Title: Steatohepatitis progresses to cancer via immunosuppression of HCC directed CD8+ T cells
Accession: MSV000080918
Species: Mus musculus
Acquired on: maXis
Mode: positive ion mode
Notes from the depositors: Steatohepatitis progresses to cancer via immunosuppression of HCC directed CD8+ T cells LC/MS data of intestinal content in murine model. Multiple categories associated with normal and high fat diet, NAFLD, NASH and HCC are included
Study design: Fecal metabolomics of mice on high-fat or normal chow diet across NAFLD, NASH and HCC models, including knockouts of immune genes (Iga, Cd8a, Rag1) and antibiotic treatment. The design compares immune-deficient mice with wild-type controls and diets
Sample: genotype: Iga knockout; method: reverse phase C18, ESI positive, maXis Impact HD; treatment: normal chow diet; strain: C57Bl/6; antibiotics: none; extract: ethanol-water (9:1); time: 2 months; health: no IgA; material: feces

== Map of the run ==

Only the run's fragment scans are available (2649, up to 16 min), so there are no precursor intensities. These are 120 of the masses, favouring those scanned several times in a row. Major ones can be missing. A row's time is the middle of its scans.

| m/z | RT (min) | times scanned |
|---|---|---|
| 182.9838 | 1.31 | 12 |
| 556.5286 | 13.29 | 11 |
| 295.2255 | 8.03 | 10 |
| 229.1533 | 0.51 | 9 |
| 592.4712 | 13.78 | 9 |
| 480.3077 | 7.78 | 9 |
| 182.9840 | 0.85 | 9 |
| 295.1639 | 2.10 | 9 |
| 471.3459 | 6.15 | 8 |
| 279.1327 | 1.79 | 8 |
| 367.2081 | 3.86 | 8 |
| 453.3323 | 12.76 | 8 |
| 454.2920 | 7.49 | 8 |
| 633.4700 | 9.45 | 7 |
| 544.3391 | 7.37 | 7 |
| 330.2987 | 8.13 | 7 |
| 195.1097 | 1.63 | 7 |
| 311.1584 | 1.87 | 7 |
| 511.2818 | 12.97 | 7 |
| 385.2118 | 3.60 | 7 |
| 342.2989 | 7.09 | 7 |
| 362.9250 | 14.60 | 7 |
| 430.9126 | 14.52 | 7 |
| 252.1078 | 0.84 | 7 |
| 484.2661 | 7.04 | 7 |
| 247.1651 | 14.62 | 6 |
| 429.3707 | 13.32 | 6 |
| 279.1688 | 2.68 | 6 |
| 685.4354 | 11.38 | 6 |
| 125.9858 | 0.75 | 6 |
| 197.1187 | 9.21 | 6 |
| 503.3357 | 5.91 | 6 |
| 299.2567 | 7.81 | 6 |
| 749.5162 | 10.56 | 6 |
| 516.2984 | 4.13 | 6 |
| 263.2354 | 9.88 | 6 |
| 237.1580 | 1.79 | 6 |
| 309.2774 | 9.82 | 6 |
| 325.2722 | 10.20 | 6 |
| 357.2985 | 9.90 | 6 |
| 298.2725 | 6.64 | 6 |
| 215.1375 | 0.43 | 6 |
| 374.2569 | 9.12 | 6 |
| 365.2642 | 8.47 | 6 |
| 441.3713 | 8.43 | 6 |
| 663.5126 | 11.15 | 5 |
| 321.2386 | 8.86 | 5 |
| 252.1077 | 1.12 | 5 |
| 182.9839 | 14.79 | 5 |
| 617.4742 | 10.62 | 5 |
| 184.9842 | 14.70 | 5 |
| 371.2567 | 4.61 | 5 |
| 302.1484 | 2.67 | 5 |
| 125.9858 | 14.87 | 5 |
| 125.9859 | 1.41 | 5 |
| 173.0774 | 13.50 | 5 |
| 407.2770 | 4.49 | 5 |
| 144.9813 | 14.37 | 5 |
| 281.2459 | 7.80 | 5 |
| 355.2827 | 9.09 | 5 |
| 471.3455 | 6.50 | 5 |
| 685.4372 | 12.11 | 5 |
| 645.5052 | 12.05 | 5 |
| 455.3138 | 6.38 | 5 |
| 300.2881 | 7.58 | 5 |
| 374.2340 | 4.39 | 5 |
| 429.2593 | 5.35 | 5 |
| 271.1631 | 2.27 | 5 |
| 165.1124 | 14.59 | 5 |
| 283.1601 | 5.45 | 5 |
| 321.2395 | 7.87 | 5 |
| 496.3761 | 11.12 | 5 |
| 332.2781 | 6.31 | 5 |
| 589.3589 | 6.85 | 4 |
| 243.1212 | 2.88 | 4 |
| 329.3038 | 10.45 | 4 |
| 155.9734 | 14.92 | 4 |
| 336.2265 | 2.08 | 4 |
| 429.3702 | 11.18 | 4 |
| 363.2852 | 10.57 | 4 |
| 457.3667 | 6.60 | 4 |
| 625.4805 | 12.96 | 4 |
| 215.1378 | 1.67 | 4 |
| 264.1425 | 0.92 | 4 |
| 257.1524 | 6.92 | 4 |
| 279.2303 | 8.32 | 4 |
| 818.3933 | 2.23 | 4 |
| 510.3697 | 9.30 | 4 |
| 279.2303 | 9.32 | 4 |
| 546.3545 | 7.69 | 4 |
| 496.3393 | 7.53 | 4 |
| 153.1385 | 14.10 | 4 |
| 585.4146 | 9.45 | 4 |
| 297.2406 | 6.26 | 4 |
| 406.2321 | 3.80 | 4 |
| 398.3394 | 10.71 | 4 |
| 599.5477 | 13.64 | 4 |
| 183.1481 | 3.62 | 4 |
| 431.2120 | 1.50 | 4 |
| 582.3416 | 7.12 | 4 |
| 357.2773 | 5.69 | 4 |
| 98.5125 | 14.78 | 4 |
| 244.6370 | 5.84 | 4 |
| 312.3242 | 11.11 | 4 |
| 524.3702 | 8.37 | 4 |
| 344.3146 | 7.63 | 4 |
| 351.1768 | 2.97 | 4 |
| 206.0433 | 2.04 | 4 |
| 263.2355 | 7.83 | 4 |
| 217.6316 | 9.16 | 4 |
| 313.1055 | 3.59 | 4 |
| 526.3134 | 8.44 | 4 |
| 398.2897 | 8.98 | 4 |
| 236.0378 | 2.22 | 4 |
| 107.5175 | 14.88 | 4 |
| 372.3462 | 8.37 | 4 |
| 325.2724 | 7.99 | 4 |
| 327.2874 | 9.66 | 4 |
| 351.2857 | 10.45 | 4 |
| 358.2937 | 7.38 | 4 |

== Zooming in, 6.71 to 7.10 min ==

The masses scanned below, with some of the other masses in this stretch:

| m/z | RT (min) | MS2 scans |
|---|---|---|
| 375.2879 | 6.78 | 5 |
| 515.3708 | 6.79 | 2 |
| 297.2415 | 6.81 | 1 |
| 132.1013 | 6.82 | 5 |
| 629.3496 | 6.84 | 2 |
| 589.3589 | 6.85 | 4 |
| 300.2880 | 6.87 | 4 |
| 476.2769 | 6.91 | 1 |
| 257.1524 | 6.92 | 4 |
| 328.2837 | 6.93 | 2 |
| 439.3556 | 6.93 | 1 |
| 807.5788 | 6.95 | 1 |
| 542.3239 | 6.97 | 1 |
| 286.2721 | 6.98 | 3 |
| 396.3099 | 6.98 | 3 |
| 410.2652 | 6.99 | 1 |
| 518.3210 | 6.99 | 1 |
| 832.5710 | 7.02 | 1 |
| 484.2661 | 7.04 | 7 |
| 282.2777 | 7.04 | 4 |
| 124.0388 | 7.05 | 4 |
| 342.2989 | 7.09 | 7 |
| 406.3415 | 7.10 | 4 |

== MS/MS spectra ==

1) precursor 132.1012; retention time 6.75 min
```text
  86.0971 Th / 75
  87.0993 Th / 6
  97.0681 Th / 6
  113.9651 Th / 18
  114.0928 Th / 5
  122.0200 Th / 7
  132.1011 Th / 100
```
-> Tentatively Leucine, CC(C)CC(N)C(=O)O or a related isomer (C6H13NO2, [M+H]+). Confidence 0.61. Likely class: Carboxylic acids and derivatives.
Peak formulas, by exact mass: 86.0971: C5H12N+ loss of CH2O2; 132.1011: C6H14NO2+ (precursor)

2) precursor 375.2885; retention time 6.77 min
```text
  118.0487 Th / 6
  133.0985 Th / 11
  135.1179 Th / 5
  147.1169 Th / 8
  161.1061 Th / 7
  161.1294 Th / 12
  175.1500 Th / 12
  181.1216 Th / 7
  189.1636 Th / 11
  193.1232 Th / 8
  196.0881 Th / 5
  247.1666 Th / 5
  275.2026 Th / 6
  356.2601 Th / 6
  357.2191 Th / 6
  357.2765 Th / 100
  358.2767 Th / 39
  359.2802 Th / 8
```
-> C24H39O3+; most likely C24H38O3 as [M+H]+. No structure assigned. Confidence 0.83.
Peak formulas, by exact mass: 147.1169: C11H15+; 181.1216: C11H17O2+ loss of C13H22O; 189.1636: C14H21+ loss of C10H18O3; 193.1232: C12H17O2+ loss of C12H22O; 247.1666: C16H23O2+ loss of C8H16O; 357.2765: C24H37O2+ loss of H2O

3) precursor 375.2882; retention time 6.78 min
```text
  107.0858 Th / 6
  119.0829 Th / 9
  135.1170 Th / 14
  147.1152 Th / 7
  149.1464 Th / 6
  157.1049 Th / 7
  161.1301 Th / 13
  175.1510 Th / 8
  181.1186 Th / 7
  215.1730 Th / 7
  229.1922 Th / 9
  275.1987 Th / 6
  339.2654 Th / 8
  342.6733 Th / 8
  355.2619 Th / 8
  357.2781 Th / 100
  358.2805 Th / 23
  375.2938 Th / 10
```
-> Composition C24H39O3+; not identified further. Confidence 1.00.
Peak formulas, by exact mass: 107.0858: C8H11+; 135.1170: C10H15+; 147.1152: C11H15+; 161.1301: C12H17+; 229.1922: C17H25+ loss of C7H14O3; 275.1987: C18H27O2+ loss of C6H12O; 339.2654: C24H35O+ loss of 2 H2O; 357.2781: C24H37O2+ loss of H2O

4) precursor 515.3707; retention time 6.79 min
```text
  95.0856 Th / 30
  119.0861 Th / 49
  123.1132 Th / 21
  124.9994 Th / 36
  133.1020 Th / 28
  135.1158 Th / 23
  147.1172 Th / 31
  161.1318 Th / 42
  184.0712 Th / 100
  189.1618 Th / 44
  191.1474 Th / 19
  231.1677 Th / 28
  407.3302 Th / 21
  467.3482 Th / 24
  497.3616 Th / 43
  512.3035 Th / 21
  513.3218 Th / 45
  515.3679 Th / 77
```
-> Losses from the precursor: H2O to 497.3616. Small ions: 161.1318 C12H17+, 95.0856 C7H11+. No confident formula. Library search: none.

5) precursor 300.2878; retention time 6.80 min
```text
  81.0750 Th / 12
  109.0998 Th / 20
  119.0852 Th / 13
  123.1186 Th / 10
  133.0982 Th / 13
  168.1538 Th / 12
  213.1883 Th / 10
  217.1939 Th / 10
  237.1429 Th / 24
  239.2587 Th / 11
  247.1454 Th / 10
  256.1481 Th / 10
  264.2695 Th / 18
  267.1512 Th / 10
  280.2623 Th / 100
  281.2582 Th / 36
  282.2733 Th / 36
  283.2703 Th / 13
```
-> No confident formula. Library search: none.

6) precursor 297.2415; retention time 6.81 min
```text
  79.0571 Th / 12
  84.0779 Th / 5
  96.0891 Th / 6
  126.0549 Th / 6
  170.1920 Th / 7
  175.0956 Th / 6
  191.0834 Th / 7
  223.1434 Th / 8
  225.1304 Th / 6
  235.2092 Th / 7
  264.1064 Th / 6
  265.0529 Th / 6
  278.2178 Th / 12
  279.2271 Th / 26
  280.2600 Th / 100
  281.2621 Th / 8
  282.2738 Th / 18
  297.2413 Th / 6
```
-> Tentative composition C18H33O3+. This scan alone may not settle the call. Much of the strong signal is not assigned to this ion.

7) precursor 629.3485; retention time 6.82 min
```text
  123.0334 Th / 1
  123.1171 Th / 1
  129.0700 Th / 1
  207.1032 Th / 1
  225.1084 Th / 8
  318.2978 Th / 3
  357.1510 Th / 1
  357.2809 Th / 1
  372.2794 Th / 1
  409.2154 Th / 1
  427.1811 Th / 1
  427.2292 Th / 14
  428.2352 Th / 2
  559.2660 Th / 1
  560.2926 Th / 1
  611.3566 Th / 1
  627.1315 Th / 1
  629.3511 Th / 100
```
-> Tentative composition C30H54NaO12+. Confidence 0.76.
Peak formulas, by exact mass: 123.1171: C9H15+; 129.0700: C10H9+; 225.1084: C10H18NaO4+; 409.2154: C20H34NaO7+; 427.1811: C17H31O12+; 559.2660: C25H44NaO12+ loss of C5H10; 629.3511: C30H54NaO12+ (precursor)

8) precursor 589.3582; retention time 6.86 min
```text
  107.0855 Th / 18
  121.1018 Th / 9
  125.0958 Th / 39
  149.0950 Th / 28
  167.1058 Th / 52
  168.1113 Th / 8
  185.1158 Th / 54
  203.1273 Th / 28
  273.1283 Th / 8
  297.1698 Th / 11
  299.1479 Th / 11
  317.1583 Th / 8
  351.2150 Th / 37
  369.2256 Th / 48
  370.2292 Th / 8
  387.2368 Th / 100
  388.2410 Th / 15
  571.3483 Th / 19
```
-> Losses from the precursor: H2O to 571.3483. Ranked ion formulas (unconfirmed): C30H53O11+ 0.68; C31H49N4O7+ 0.19; C36H49N2O5+ 0.11. If right, neutral C30H52O11, [M+H]+. If C30H53O11+: peaks explained: 571.3483 C30H51O10+, 387.2368 C20H35O7+, 369.2256 C20H33O6+, 351.2150 C20H31O5+, 317.1583 C15H25O7+, 299.1479 C15H23O6+, 297.1698 C16H25O5+, 273.1283 C20H17O+, 203.1273 C10H19O4+, 185.1158 C10H17O3+, 167.1058 C10H15O2+, 149.0950 C10H13O+, 125.0958 C8H13O+, 121.1018 C9H13+, 107.0855 C8H11+. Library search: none.

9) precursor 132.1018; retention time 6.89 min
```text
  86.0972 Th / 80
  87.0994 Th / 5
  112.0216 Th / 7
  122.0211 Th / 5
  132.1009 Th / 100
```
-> C6H14NO2+; most likely C6H13NO2 as [M+H]+. No structure assigned. Confidence 0.95.
Ranked candidates for C6H13NO2 [M+H]+: Leucine, CC(C)CC(N)C(=O)O 0.30; none of these 0.70
Peak formulas, by exact mass: 86.0972: C5H12N+ loss of CH2O2; 132.1009: C6H14NO2+ (precursor)

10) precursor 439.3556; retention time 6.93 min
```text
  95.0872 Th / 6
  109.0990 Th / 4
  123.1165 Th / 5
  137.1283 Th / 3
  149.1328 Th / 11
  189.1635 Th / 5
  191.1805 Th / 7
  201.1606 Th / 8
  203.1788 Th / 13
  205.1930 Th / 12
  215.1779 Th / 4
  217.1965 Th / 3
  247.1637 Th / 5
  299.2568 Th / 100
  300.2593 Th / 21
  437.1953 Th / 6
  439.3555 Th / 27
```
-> Composition C30H47O2+; not identified further. Much of the strong signal is not assigned to this ion.

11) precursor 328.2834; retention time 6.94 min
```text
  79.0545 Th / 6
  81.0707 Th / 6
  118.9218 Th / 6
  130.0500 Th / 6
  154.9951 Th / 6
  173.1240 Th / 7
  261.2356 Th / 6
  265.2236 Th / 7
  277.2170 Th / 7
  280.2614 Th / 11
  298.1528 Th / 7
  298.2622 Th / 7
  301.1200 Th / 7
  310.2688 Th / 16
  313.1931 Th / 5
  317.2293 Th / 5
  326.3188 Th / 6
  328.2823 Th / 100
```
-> Tentative composition C19H38NO3+. This scan alone may not settle the call.

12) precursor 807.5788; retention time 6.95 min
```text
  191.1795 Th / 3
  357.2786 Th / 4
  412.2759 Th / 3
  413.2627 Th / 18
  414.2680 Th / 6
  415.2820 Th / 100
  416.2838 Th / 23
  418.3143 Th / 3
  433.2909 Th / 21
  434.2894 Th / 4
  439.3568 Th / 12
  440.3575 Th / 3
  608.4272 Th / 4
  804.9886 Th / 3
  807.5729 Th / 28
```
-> Composition C48H80NaO8+; not identified further. This scan alone may not settle the call. Confidence 0.93.
Peak formulas, by exact mass: 357.2786: C24H37O2+; 439.3568: C30H47O2+; 807.5729: C48H80NaO8+ (precursor)

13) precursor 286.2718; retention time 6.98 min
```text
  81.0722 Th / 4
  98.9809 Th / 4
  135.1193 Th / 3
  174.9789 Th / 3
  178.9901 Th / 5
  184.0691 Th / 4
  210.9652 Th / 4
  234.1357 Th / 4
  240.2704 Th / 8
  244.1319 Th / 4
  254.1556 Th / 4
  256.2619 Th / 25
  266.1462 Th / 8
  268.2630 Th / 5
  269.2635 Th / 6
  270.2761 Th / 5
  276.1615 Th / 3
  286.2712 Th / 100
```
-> Tentative composition C17H36NO2+.

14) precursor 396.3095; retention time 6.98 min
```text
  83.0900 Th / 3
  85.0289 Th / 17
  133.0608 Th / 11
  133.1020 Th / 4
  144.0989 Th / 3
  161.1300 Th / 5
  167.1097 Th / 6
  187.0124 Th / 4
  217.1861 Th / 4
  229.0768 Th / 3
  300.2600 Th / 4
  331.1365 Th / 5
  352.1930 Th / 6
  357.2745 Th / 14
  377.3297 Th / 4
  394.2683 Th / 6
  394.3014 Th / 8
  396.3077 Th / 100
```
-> Tentative composition C23H42NO4+.

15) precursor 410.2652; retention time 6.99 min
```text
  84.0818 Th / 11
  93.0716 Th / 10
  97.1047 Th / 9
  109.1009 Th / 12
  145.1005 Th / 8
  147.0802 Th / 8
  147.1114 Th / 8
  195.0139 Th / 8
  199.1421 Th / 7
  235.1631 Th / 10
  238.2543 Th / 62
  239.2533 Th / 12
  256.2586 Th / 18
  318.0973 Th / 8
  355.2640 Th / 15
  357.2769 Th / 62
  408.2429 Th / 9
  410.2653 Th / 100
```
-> Composition C19H41NO6P+; not identified further. This scan alone may not settle the call.

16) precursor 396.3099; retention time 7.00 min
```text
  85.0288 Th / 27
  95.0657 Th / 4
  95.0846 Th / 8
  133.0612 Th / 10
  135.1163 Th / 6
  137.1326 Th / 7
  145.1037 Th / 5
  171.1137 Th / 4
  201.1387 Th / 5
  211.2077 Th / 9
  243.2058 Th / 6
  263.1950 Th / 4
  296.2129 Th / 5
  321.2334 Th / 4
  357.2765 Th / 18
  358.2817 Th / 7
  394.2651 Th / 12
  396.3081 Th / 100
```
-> Tentative composition C23H42NO4+.

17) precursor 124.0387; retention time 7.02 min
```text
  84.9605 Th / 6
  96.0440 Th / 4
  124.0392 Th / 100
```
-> C6H6NO2+; most likely C6H5NO2 as [M+H]+. No structure assigned.

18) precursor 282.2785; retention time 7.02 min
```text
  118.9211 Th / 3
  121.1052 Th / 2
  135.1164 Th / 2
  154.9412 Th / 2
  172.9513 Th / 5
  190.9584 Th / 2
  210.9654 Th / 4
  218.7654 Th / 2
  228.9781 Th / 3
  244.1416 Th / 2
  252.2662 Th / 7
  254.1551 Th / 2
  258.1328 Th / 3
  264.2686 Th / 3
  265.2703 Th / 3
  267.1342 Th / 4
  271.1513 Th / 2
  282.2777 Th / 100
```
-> Tentative composition C18H36NO+.

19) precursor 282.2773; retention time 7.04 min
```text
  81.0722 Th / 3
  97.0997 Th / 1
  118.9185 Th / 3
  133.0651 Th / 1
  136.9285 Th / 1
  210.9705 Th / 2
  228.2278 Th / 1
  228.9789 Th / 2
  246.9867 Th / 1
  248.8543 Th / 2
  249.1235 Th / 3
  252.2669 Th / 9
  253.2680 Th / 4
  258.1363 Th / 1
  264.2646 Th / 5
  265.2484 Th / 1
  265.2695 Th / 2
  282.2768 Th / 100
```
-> Composition C18H36NO+; not identified further.

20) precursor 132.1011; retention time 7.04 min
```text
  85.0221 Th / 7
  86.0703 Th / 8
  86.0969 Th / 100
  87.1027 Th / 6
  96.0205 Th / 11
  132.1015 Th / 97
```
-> C6H14NO2+; most likely C6H13NO2 as [M+H]+. No structure assigned. Confidence 0.98. Likely class: Carboxylic acids and derivatives.
Peak formulas, by exact mass: 86.0969: C5H12N+ loss of CH2O2; 132.1015: C6H14NO2+ (precursor)

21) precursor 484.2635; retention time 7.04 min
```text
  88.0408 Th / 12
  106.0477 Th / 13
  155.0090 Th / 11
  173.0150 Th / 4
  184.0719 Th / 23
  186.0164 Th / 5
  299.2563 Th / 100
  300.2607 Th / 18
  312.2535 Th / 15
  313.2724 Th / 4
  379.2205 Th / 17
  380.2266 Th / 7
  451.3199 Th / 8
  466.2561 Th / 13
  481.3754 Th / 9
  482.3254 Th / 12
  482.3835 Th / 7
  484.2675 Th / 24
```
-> A weak lead: LPS 15:0, C21H42NO9P, [M+H]+. Confidence 0.52.
Peak formulas, by exact mass: 106.0477: C3H8NO3+; 155.0090: C3H8O5P+; 184.0719: C5H15NO4P+; 299.2563: C18H35O3+ loss of C3H8NO6P; 312.2535: C18H34NO3+ loss of C3H9O6P; 313.2724: C19H37O3+ loss of C2H6NO6P; 379.2205: C18H36O6P+ loss of C3H7NO3; 466.2561: C21H41NO8P+ loss of H2O; 484.2675: C21H43NO9P+ (precursor)

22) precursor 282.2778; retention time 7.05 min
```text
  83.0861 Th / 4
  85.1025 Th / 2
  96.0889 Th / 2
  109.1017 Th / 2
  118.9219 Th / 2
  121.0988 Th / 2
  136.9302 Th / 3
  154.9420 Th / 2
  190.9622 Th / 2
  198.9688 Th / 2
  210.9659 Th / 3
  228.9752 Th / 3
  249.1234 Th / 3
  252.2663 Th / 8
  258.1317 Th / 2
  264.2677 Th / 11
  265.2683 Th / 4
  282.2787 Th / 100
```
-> Composition C18H36NO+; not identified further.

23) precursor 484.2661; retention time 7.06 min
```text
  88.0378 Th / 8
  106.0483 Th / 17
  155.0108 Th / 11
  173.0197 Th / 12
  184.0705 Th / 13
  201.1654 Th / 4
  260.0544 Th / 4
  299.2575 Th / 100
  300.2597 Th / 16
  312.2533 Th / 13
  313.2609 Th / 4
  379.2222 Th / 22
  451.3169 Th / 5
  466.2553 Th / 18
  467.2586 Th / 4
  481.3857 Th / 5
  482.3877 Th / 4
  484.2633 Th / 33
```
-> A weak lead: LPS 15:0, C21H42NO9P, [M+H]+. Confidence 0.53.
Peak formulas, by exact mass: 88.0378: C3H6NO2+; 106.0483: C3H8NO3+; 173.0197: C3H10O6P+; 184.0705: C5H15NO4P+; 299.2575: C18H35O3+ loss of C3H8NO6P; 312.2533: C18H34NO3+ loss of C3H9O6P; 379.2222: C18H36O6P+ loss of C3H7NO3; 466.2553: C21H41NO8P+ loss of H2O; 484.2633: C21H43NO9P+ (precursor)

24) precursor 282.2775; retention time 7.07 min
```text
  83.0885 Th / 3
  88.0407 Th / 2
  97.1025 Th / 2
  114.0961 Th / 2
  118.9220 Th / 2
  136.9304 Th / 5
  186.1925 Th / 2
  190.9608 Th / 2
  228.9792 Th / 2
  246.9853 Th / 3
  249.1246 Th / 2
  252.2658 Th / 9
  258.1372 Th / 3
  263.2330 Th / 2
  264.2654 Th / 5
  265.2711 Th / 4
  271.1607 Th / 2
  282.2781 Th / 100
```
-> Tentative composition C18H36NO+.

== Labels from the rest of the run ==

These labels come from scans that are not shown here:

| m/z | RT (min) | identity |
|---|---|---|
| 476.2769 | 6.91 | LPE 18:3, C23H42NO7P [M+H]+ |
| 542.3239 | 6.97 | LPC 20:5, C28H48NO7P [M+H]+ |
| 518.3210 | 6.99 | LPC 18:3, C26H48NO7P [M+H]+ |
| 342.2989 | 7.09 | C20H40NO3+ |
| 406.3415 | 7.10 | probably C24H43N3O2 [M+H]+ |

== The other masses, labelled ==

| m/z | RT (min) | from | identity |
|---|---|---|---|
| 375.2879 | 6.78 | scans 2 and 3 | probably C24H38O3 [M+H]+ |
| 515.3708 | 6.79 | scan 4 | unknown |
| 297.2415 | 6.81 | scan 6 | tentatively C18H33O3+ (the spectrum may be mixed) |
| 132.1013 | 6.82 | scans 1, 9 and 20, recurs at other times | tentatively Leucine or an isomer, C6H13NO2 [M+H]+ (perhaps background, or a peak's tail) |
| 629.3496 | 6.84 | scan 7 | tentatively C30H54NaO12+ |
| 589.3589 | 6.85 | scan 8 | unknown |
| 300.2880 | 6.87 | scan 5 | unknown |
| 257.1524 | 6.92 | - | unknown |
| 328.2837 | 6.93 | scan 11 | tentatively C19H38NO3+ |
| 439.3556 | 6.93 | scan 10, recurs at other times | probably C30H47O2+ (the spectrum may be mixed) (perhaps background, or a peak's tail) |
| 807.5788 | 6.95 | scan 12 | probably C48H80NaO8+ |
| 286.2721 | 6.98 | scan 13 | tentatively C17H36NO2+ |
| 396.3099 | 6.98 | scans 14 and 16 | tentatively C23H42NO4+ |
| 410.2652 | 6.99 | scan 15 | probably C19H41NO6P+ |
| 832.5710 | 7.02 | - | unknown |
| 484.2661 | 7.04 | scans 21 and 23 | tentatively LPS 15:0, C21H42NO9P [M+H]+ |
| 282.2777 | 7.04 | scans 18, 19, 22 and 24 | tentatively C18H36NO+ |
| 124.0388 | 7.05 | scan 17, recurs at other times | probably C6H5NO2 [M+H]+ (perhaps background, or a peak's tail) |